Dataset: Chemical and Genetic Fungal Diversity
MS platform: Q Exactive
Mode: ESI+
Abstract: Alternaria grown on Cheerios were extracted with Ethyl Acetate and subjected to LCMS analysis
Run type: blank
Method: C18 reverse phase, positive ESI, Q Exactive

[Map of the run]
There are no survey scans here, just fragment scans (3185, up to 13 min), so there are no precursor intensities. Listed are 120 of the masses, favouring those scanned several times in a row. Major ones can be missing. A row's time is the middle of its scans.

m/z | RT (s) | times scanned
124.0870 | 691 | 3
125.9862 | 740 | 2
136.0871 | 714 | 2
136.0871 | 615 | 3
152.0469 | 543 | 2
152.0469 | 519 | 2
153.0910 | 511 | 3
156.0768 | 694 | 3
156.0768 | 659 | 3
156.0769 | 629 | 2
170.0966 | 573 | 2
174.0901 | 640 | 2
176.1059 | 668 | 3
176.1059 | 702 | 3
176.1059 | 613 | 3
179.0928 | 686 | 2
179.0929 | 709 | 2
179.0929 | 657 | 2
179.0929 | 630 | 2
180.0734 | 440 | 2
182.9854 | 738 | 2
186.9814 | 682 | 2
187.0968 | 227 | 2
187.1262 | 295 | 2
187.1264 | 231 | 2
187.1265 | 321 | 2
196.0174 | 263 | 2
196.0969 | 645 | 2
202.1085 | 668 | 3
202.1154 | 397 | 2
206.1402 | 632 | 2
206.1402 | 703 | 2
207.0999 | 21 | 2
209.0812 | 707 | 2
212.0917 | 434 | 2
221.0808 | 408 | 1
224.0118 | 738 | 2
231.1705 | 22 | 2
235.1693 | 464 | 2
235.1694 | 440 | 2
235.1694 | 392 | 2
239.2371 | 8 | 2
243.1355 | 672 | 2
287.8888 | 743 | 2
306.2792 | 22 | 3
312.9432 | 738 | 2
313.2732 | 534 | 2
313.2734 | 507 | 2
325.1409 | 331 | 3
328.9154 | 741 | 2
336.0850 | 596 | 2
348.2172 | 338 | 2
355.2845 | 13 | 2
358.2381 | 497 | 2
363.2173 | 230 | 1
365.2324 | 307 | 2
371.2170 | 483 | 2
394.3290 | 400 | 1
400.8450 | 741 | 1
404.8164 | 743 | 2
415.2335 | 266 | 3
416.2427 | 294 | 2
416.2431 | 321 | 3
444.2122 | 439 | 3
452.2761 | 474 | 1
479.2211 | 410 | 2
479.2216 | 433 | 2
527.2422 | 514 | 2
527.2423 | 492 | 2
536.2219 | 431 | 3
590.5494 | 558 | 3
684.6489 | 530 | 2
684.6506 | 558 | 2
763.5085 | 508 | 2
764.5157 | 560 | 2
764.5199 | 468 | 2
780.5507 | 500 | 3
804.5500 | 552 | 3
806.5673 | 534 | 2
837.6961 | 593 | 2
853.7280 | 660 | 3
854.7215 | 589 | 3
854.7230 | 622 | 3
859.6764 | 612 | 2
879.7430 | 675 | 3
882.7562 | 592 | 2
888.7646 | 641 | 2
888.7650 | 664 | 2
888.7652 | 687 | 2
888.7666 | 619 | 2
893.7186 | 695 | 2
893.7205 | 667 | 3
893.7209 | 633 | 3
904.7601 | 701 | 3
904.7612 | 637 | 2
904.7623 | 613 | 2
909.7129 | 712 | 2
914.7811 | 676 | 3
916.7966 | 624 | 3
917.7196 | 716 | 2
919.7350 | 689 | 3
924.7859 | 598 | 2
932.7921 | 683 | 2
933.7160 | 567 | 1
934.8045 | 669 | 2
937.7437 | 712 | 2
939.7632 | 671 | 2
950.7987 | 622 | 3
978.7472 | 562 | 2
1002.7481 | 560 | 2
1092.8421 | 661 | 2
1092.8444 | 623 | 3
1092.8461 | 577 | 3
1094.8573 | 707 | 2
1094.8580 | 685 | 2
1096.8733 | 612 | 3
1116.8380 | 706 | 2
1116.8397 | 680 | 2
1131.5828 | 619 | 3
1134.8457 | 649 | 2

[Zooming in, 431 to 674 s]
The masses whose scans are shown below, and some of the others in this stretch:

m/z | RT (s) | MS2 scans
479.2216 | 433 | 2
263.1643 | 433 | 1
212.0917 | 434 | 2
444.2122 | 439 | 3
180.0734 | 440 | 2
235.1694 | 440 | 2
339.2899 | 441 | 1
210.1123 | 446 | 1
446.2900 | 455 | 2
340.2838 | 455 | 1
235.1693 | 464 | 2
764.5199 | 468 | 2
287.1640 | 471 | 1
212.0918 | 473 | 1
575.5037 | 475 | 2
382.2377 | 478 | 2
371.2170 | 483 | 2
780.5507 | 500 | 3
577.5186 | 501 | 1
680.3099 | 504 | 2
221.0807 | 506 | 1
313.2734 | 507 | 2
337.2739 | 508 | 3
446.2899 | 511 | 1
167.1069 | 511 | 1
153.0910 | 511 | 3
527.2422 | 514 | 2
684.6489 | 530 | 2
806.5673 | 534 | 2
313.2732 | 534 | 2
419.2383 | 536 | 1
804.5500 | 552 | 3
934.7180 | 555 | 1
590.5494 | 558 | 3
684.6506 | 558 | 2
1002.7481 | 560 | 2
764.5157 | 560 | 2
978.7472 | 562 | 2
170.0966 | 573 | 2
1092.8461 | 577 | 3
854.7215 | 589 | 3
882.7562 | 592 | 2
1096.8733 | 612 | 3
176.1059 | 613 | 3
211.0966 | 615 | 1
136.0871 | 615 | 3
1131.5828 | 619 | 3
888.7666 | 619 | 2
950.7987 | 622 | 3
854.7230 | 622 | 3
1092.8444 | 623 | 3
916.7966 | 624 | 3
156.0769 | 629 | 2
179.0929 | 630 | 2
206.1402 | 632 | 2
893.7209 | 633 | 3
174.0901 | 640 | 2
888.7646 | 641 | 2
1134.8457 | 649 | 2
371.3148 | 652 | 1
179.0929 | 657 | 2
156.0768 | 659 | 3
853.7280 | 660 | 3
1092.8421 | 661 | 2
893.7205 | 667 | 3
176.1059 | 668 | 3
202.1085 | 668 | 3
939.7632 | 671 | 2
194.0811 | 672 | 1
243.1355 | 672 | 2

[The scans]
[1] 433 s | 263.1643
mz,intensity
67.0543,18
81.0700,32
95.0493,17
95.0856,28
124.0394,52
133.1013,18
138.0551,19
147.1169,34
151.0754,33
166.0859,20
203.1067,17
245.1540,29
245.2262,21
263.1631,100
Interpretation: Ion formula C16H23O3+; adduct and structure open.
Structure candidates for C16H24O4 [M+H-H2O]+, most likely first: 28% CC1CCCC=CC2CC(O)CC2C(O)C=CC(=O)O1; 72% other
Assigned peaks: 263.1631 C16H23O3+ precursor; 245.1540 C16H21O2+ loss of H2O; 203.1067 C13H15O2+ loss of C3H8O; 151.0754 C9H11O2+; 147.1169 C11H15+; 133.1013 C10H13+; 95.0856 C7H11+; 95.0493 C6H7O+; 81.0700 C6H9+; 67.0543 C5H7+

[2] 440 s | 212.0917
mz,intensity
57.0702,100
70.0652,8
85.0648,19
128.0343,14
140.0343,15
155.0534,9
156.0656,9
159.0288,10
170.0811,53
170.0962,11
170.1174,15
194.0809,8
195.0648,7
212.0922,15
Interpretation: Ion formula C10H14NO4+; adduct and structure open.
Assigned peaks: 212.0922 C10H14NO4+ precursor; 195.0648 C10H11O4+ loss of NH3; 194.0809 C10H12NO3+ loss of H2O; 170.0811 C8H12NO3+ loss of C2H2O; 156.0656 C7H10NO3+ loss of C3H4O; 140.0343 C6H6NO3+ loss of C4H8O; 128.0343 C5H6NO3+ loss of C5H8O; 85.0648 C5H9O+; 70.0652 C4H8N+; 57.0702 C4H9+

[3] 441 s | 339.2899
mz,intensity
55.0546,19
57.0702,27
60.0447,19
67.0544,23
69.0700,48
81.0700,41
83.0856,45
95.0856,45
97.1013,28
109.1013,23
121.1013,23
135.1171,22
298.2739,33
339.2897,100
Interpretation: Ion formula C21H39O3+; adduct and structure open. Class: Glycerolipids.
Assigned peaks: 339.2897 C21H39O3+ precursor; 135.1171 C10H15+; 109.1013 C8H13+; 97.1013 C7H13+; 95.0856 C7H11+; 83.0856 C6H11+; 81.0700 C6H9+; 69.0700 C5H9+; 67.0544 C5H7+; 57.0702 C4H9+; 55.0546 C4H7+

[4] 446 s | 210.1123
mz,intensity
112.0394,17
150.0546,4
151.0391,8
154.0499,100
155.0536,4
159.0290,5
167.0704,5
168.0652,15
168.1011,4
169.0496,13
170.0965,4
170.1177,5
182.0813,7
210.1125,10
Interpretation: Ion formula C11H16NO3+; adduct and structure open.
Assigned peaks: 210.1125 C11H16NO3+ precursor; 182.0813 C9H12NO3+ loss of C2H4; 168.0652 C8H10NO3+ loss of C3H6; 167.0704 C9H11O3+ loss of C2H5N; 154.0499 C7H8NO3+ loss of C4H8; 151.0391 C8H7O3+ loss of C3H9N; 150.0546 C8H8NO2+ loss of C3H8O; 112.0394 C5H6NO2+ loss of C6H10O

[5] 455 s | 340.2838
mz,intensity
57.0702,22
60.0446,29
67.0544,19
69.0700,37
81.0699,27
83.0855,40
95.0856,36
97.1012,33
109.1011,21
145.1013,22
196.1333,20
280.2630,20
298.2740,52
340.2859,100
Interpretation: Best ion formula, uncertain: C20H38NO3+.
Assigned peaks: 340.2859 C20H38NO3+ precursor; 298.2740 C18H36NO2+ loss of C2H2O; 280.2630 C18H34NO+ loss of C2H4O2; 196.1333 C11H18NO2+; 145.1013 C11H13+; 109.1011 C8H13+; 97.1012 C7H13+; 95.0856 C7H11+; 83.0855 C6H11+; 81.0699 C6H9+; 69.0700 C5H9+; 67.0544 C5H7+; 60.0446 C2H6NO+; 57.0702 C4H9+

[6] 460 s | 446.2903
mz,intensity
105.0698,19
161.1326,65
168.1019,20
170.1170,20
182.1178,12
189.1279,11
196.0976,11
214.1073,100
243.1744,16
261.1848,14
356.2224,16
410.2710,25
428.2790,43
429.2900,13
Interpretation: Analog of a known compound (CCC(C)c1c(O)c(C(=O)C2C3C(C)CC(C)CC3C=CC2C2(C)OC2C)c(O)n1C); mass difference +15.9949, +O. So [M+H]+ of C26H39NO5. Suggests an extra oxygen (hydroxylated or oxidized form). Treat the relationship as a lead only.
Assigned peaks: 428.2790 C26H38NO4+ loss of H2O; 356.2224 C22H30NO3+ loss of C4H10O2; 261.1848 C17H25O2+; 243.1744 C17H23O+; 214.1073 C10H16NO4+; 196.0976 C10H14NO3+; 189.1279 C13H17O+; 182.1178 C10H16NO2+; 170.1170 C9H16NO2+; 168.1019 C9H14NO2+; 161.1326 C12H17+; 105.0698 C8H9+

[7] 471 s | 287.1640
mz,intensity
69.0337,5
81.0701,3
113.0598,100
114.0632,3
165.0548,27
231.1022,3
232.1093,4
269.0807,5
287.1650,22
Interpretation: Ion formula C18H23O3+; adduct and structure open.
Assigned peaks: 287.1650 C18H23O3+ precursor; 165.0548 C9H9O3+; 113.0598 C6H9O2+; 69.0337 C4H5O+

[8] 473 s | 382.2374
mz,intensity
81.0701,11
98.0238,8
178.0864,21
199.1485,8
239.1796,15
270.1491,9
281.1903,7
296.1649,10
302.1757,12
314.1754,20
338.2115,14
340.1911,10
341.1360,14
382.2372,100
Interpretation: Ion formula C24H32NO3+; adduct and structure open.
Assigned peaks: 382.2372 C24H32NO3+ precursor; 340.1911 C21H26NO3+ loss of C3H6; 338.2115 C22H28NO2+ loss of C2H4O; 314.1754 C19H24NO3+ loss of C5H8; 302.1757 C18H24NO3+ loss of C6H8; 296.1649 C19H22NO2+ loss of C5H10O; 281.1903 C20H25O+; 270.1491 C17H20NO2+; 239.1796 C18H23+; 199.1485 C15H19+; 178.0864 C10H12NO2+; 98.0238 C4H4NO2+; 81.0701 C6H9+

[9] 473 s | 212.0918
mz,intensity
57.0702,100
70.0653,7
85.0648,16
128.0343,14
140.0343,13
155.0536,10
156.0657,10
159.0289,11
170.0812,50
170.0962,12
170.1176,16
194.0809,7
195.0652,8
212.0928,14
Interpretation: Ion formula C10H14NO4+; adduct and structure open.
Assigned peaks: 212.0928 C10H14NO4+ precursor; 195.0652 C10H11O4+ loss of NH3; 194.0809 C10H12NO3+ loss of H2O; 170.0812 C8H12NO3+ loss of C2H2O; 156.0657 C7H10NO3+ loss of C3H4O; 140.0343 C6H6NO3+ loss of C4H8O; 128.0343 C5H6NO3+ loss of C5H8O; 85.0648 C5H9O+; 70.0653 C4H8N+; 57.0702 C4H9+

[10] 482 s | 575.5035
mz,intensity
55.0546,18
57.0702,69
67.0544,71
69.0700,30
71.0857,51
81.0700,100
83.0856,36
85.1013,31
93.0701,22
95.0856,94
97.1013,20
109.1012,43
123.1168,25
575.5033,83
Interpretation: Ion formula C37H67O4+; adduct and structure open. Class: Glycerolipids.
Assigned peaks: 575.5033 C37H67O4+ precursor; 123.1168 C9H15+; 109.1012 C8H13+; 97.1013 C7H13+; 95.0856 C7H11+; 93.0701 C7H9+; 85.1013 C6H13+; 83.0856 C6H11+; 81.0700 C6H9+; 71.0857 C5H11+; 69.0700 C5H9+; 67.0544 C5H7+; 57.0702 C4H9+; 55.0546 C4H7+

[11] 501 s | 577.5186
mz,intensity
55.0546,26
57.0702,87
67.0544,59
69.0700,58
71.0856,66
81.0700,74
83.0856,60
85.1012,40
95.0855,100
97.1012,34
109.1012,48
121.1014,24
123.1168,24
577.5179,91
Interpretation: Best ion formula, uncertain: C37H69O4+.
Assigned peaks: 577.5179 C37H69O4+ precursor; 123.1168 C9H15+; 109.1012 C8H13+; 97.1012 C7H13+; 95.0855 C7H11+; 85.1012 C6H13+; 83.0856 C6H11+; 81.0700 C6H9+; 71.0856 C5H11+; 69.0700 C5H9+; 67.0544 C5H7+; 57.0702 C4H9+; 55.0546 C4H7+

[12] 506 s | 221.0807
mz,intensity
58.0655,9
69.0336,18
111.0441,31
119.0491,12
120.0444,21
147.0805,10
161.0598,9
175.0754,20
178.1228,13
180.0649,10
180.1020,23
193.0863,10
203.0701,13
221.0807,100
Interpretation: Ion formula C12H13O4+; adduct and structure open. Possibly formed in the source.
Assigned peaks: 221.0807 C12H13O4+ precursor; 203.0701 C12H11O3+ loss of H2O; 193.0863 C11H13O3+ loss of CO; 175.0754 C11H11O2+ loss of CH2O2; 161.0598 C10H9O2+ loss of C2H4O2; 147.0805 C10H11O+ loss of C2H2O3; 119.0491 C8H7O+; 111.0441 C6H7O2+; 69.0336 C4H5O+

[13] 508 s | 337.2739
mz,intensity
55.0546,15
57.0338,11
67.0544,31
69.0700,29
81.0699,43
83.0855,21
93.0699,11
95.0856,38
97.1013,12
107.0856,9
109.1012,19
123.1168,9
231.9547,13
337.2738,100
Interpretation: Tentatively the lipid MG 18:2 (C21H38O4, [M+H-H2O]+).
Assigned peaks: 337.2738 C21H37O3+ precursor; 123.1168 C9H15+; 109.1012 C8H13+; 107.0856 C8H11+; 97.1013 C7H13+; 95.0856 C7H11+; 93.0699 C7H9+; 83.0855 C6H11+; 81.0699 C6H9+; 69.0700 C5H9+; 67.0544 C5H7+; 57.0338 C3H5O+; 55.0546 C4H7+

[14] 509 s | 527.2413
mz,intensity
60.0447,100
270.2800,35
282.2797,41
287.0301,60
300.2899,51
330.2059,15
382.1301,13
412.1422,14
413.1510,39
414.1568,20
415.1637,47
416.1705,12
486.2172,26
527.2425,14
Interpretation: Low-mass fragments fit 60.0447 C2H6NO+. No confident formula. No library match.

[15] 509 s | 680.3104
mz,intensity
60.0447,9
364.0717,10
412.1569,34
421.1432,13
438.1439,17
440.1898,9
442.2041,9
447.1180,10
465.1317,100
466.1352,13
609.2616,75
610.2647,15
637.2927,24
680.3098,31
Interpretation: Low-mass fragments fit 60.0447 C2H6NO+. No confident formula. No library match.

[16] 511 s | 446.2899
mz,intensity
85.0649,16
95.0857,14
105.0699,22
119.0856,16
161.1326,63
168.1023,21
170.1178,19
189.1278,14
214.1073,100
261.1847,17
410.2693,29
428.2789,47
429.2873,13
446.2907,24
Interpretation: Likely formula C26H39NO5 ([M+H]+, ion C26H40NO5+).
Assigned peaks: 446.2907 C26H40NO5+ precursor; 429.2873 C26H39NO4+•; 428.2789 C26H38NO4+ loss of H2O; 410.2693 C26H36NO3+ loss of 2 H2O; 261.1847 C17H25O2+; 214.1073 C10H16NO4+; 189.1278 C13H17O+; 170.1178 C9H16NO2+; 168.1023 C9H14NO2+; 161.1326 C12H17+; 119.0856 C9H11+; 105.0699 C8H9+; 95.0857 C7H11+; 85.0649 C5H9O+

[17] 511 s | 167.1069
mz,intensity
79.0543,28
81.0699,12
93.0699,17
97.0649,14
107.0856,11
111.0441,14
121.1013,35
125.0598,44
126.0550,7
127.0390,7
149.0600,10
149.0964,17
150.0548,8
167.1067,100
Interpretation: Ion formula C10H15O2+; adduct and structure open.
Assigned peaks: 167.1067 C10H15O2+ precursor; 149.0964 C10H13O+ loss of H2O; 125.0598 C7H9O2+ loss of C3H6; 111.0441 C6H7O2+ loss of C4H8; 107.0856 C8H11+ loss of C2H4O2; 97.0649 C6H9O+ loss of C4H6O; 93.0699 C7H9+ loss of C3H6O2; 81.0699 C6H9+ loss of C4H6O2; 79.0543 C6H7+ loss of C4H8O2

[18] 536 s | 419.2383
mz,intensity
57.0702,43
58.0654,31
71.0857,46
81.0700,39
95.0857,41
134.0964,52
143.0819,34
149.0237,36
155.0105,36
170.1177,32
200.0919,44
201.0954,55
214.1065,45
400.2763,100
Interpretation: Low-mass fragments fit 170.1177 C9H16NO2+, 143.0819 C6H11N2O2+, 134.0964 C9H12N+, 95.0857 C7H11+, 81.0700 C6H9+, 71.0857 C5H11+, 58.0654 C3H8N+, 57.0702 C4H9+. No confident formula. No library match.

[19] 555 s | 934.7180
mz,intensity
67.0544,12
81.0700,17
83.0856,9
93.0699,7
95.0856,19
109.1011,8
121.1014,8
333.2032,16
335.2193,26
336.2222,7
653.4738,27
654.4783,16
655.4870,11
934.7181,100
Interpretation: Best ion formula, uncertain: C51H100NO13+.
Assigned peaks: 934.7181 C51H100NO13+ precursor; 654.4783 C33H68NO11+; 109.1011 C8H13+; 95.0856 C7H11+; 93.0699 C7H9+; 83.0856 C6H11+; 81.0700 C6H9+; 67.0544 C5H7+

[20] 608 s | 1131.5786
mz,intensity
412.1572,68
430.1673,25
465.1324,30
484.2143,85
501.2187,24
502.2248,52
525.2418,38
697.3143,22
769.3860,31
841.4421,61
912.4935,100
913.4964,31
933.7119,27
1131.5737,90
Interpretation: No confident formula. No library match.

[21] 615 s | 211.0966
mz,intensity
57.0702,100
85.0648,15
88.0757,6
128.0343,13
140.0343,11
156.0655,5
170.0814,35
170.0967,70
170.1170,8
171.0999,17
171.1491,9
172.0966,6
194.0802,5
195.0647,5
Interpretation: Best ion formula, uncertain: C11H15O4+.

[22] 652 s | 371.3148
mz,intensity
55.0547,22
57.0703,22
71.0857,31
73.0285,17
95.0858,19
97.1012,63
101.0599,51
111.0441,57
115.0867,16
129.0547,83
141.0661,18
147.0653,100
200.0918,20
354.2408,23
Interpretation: [M+H]+ of C22H42O4, probably Di(2-ethylhexyl) adipate, CCCCC(CC)COC(=O)CCCCC(=O)OCC(CC)CCCC. Class: Fatty Acyls.
Structure candidates for C22H42O4 [M+H]+, most likely first: 82% Di(2-ethylhexyl) adipate, CCCCC(CC)COC(=O)CCCCC(=O)OCC(CC)CCCC; 18% other
Assigned peaks: 147.0653 C6H11O4+; 129.0547 C6H9O3+; 111.0441 C6H7O2+; 101.0599 C5H9O2+; 97.1012 C7H13+; 95.0858 C7H11+; 73.0285 C3H5O2+; 71.0857 C5H11+; 57.0703 C4H9+ (piece *CCCC); 55.0547 C4H7+

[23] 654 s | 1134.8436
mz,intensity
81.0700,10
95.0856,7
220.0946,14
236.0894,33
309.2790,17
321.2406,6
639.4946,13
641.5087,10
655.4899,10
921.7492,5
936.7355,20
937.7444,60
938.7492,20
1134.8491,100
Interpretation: Low-mass fragments fit 95.0856 C7H11+, 81.0700 C6H9+. No confident formula. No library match.

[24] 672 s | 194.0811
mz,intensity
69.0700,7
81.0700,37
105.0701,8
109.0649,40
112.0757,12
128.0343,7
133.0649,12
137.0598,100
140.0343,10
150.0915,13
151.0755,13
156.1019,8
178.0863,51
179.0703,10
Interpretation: Best ion formula, uncertain: C10H12NO3+.
Assigned peaks: 151.0755 C9H11O2+ loss of HNCO; 150.0915 C9H12NO+ loss of CO2; 140.0343 C6H6NO3+ loss of C4H6; 137.0598 C8H9O2+ loss of C2H3NO; 133.0649 C9H9O+ loss of CH3NO2; 128.0343 C5H6NO3+ loss of C5H6; 112.0757 C6H10NO+ loss of C4H2O2; 109.0649 C7H9O+ loss of C3H3NO2; 105.0701 C8H9+ loss of C2H3NO3; 81.0700 C6H9+; 69.0700 C5H9+

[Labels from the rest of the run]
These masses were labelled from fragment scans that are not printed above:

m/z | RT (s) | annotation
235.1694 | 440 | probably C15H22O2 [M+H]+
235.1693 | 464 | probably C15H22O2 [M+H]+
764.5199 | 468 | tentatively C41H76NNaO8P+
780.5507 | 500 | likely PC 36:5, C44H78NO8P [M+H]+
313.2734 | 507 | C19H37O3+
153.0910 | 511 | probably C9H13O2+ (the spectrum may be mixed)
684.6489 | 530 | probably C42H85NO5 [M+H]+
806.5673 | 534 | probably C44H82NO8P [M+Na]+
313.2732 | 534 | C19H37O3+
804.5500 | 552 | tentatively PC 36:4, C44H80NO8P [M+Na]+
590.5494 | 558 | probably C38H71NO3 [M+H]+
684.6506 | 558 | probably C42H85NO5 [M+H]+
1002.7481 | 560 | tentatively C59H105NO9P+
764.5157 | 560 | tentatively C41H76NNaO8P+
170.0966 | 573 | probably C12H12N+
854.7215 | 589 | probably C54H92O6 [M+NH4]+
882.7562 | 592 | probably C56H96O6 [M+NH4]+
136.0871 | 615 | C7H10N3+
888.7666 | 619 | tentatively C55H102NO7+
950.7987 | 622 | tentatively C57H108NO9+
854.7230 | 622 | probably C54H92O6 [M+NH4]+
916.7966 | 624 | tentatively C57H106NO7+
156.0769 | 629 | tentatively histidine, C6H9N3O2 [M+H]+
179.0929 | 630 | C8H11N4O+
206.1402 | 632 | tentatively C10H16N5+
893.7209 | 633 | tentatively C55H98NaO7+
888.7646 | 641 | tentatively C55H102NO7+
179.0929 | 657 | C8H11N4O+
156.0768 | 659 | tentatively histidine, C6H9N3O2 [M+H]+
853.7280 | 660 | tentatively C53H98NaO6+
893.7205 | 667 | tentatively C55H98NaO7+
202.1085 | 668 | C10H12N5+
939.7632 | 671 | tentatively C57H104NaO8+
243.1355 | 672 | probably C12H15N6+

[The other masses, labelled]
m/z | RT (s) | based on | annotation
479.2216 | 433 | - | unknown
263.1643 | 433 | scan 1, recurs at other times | C16H23O3+ (perhaps background, or a peak's tail)
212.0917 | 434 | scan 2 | C10H14NO4+
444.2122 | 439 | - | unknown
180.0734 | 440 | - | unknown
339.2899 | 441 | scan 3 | C21H39O3+
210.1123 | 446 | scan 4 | C11H16NO3+
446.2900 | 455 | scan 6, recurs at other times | probably C26H39NO5 [M+H]+ (perhaps background, or a peak's tail)
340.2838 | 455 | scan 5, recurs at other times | tentatively C20H38NO3+ (perhaps background, or a peak's tail)
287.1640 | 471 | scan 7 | C18H23O3+
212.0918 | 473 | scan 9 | C10H14NO4+
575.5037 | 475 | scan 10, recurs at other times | C37H67O4+ (perhaps background, or a peak's tail)
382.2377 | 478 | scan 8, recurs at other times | C24H32NO3+ (perhaps background, or a peak's tail)
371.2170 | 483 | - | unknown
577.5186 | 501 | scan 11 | tentatively C37H69O4+
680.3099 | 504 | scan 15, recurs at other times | unknown (perhaps background, or a peak's tail)
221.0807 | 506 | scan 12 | C12H13O4+
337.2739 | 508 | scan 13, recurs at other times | tentatively MG 18:2, C21H38O4 [M+H-H2O]+ (perhaps background, or a peak's tail)
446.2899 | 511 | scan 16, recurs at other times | probably C26H39NO5 [M+H]+ (perhaps background, or a peak's tail)
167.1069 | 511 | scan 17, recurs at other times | C10H15O2+ (perhaps background, or a peak's tail)
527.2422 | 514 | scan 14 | unknown
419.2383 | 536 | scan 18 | unknown
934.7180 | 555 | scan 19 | tentatively C51H100NO13+
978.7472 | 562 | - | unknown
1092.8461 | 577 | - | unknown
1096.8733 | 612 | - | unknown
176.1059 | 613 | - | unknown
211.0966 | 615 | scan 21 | tentatively C11H15O4+
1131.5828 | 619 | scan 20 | unknown
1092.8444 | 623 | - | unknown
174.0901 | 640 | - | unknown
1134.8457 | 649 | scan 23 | unknown
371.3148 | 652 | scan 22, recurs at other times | likely Di(2-ethylhexyl) adipate, C22H42O4 [M+H]+, usually a lab contaminant (perhaps background, or a peak's tail)
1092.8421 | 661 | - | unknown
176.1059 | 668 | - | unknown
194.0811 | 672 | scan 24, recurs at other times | tentatively C10H12NO3+ (perhaps background, or a peak's tail)